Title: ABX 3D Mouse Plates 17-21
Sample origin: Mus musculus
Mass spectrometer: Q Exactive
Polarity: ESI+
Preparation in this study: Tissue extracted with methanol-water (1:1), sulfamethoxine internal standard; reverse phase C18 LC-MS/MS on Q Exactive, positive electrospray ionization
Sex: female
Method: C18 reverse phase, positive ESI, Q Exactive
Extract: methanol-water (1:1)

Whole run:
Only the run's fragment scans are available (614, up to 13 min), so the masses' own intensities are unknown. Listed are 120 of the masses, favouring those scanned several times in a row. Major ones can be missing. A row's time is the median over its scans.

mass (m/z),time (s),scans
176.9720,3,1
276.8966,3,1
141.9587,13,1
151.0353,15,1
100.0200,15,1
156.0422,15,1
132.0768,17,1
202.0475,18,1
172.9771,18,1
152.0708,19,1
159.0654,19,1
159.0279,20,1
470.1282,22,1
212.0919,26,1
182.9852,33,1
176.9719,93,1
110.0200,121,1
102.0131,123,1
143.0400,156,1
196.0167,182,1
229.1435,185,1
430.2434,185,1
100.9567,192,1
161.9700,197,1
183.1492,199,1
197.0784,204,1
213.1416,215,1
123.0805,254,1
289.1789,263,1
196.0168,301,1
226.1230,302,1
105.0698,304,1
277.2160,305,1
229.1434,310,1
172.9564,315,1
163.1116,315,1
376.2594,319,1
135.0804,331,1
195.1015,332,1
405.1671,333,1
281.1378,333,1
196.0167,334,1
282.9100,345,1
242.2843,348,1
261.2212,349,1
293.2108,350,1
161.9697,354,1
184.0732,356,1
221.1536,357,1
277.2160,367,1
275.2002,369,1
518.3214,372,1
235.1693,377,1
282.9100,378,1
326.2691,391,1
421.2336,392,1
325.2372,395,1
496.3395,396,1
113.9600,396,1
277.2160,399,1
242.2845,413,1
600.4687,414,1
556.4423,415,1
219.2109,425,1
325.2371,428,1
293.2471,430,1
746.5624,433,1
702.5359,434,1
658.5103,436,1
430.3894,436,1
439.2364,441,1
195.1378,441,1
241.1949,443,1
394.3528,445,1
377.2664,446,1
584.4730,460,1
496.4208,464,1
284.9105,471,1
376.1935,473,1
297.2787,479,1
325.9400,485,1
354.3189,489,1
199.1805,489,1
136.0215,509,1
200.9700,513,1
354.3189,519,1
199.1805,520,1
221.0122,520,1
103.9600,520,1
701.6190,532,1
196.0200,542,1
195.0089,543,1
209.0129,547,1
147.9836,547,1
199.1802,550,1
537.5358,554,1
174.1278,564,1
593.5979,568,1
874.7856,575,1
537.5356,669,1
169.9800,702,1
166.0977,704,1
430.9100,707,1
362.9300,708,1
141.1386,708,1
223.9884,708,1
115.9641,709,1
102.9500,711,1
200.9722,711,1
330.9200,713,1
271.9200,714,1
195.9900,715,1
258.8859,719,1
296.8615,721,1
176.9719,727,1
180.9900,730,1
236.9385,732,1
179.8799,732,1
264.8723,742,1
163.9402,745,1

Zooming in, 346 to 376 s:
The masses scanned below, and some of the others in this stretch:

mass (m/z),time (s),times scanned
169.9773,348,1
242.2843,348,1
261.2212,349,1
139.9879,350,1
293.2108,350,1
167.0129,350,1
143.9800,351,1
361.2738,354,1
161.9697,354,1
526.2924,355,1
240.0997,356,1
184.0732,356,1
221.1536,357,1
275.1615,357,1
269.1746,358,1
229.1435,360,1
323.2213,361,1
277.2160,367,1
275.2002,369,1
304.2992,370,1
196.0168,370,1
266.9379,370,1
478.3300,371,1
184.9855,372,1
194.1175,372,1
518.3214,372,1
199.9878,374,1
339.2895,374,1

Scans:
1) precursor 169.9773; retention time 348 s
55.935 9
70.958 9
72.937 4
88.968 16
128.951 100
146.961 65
Likely inorganic or metal-containing ion. (p = 0.80)

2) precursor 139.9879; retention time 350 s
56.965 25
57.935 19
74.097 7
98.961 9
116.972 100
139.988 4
Likely inorganic or metal-containing ion. (p = 0.80)

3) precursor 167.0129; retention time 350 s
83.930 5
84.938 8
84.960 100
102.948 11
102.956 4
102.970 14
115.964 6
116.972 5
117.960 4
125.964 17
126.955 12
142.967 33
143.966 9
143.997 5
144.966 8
Likely inorganic or metal-containing ion. (p = 0.80)

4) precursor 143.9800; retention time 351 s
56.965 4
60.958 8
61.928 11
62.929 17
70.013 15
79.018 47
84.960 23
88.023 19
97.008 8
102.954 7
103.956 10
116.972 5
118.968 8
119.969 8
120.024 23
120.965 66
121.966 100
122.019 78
Likely inorganic or metal-containing ion. (p = 0.80)

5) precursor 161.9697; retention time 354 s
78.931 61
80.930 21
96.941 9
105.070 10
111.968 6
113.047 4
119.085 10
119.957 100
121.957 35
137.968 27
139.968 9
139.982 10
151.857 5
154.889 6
Likely inorganic or metal-containing ion. (p = 0.80)

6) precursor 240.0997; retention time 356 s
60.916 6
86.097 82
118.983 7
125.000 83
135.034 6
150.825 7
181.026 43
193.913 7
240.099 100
Mass differences fit C3H9N to 181.026. Tentatively C[N+](C)(C)CCOP(=O)(O)OCCC=O or a related isomer (C8H19NO5P, [M]+). (p = 0.50)

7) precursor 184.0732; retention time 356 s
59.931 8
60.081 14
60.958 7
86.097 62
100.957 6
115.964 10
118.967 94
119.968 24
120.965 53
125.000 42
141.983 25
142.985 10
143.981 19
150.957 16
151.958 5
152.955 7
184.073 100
Mass differences fit C3H9N to 125.000, H3PO4 to 86.097. The ion is C5H15NO4P+. Some main peaks are unassigned, so the spectrum may be mixed.

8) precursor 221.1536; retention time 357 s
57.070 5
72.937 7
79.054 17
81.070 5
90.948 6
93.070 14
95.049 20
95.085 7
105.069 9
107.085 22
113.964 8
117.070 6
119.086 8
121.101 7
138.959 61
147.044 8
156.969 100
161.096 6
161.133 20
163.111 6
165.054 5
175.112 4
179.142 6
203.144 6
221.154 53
Mass differences fit C2H4O2 to 161.133. Tentative composition C14H21O2+. Some main peaks are unassigned, so the spectrum may be mixed.

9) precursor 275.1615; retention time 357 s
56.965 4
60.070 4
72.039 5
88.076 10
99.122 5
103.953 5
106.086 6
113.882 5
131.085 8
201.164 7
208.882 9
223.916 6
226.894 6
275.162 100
The ion is C15H24NaO3+. This ion alone may not settle the call.

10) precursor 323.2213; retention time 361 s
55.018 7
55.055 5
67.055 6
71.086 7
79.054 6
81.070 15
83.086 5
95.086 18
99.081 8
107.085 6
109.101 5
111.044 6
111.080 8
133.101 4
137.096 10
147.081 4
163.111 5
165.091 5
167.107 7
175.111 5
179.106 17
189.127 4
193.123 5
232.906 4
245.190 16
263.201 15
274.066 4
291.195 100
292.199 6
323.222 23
Mass differences fit CH4O to 291.195, C2H4O2 to 263.201. Ion C19H31O4+, likely [M+H]+ of C19H30O4; structure open. (p = 0.78)

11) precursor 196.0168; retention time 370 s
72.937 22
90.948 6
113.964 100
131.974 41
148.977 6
Likely inorganic or metal-containing ion. (p = 0.80)

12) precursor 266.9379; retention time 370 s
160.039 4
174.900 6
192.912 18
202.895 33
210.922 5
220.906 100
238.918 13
Likely inorganic or metal-containing ion. (p = 0.80)

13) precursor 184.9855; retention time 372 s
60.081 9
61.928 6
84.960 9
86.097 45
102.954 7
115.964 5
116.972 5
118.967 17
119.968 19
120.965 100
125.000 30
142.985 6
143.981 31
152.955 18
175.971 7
Likely inorganic or metal-containing ion. (p = 0.80)

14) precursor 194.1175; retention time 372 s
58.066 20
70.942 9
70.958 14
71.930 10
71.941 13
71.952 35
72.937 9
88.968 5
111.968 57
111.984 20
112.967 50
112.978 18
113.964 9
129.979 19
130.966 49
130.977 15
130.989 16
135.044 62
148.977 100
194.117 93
Mass differences fit C3H9N to 135.044. The ion is C11H16NO2+. Some main peaks are unassigned, so the spectrum may be mixed.

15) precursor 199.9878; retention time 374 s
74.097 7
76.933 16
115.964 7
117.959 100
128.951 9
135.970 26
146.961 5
Likely inorganic or metal-containing ion. (p = 0.80)

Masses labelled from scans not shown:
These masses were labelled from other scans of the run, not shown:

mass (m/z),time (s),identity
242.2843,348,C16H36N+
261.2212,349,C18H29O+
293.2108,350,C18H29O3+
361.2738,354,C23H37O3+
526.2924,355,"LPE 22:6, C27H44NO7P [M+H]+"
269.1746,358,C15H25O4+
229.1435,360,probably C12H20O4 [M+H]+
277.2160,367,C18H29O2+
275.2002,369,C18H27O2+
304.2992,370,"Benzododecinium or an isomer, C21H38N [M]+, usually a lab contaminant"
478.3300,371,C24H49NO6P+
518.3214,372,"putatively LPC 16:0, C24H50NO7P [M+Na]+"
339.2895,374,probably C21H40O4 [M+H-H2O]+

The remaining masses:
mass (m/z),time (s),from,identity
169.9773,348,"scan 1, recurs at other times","probably an inorganic or metal-containing ion (perhaps background, or a peak's tail)"
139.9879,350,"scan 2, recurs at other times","probably an inorganic or metal-containing ion (perhaps background, or a peak's tail)"
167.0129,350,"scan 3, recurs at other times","probably an inorganic or metal-containing ion (perhaps background, or a peak's tail)"
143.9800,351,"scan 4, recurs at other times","probably an inorganic or metal-containing ion (perhaps background, or a peak's tail)"
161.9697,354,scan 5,probably an inorganic or metal-containing ion
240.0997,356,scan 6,"tentatively C[N+](C)(C)CCOP(=O)(O)OCCC=O or an isomer, C8H19NO5P [M]+"
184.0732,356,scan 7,probably C5H15NO4P+ (the spectrum may be mixed)
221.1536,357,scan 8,tentatively C14H21O2+ (the spectrum may be mixed)
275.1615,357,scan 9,probably C15H24NaO3+
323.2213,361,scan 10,probably C19H30O4 [M+H]+
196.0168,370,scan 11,probably an inorganic or metal-containing ion
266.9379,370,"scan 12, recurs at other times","probably an inorganic or metal-containing ion (perhaps background, or a peak's tail)"
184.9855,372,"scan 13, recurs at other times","probably an inorganic or metal-containing ion (perhaps background, or a peak's tail)"
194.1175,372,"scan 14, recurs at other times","probably C11H16NO2+ (the spectrum may be mixed) (perhaps background, or a peak's tail)"
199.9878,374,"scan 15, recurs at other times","probably an inorganic or metal-containing ion (perhaps background, or a peak's tail)"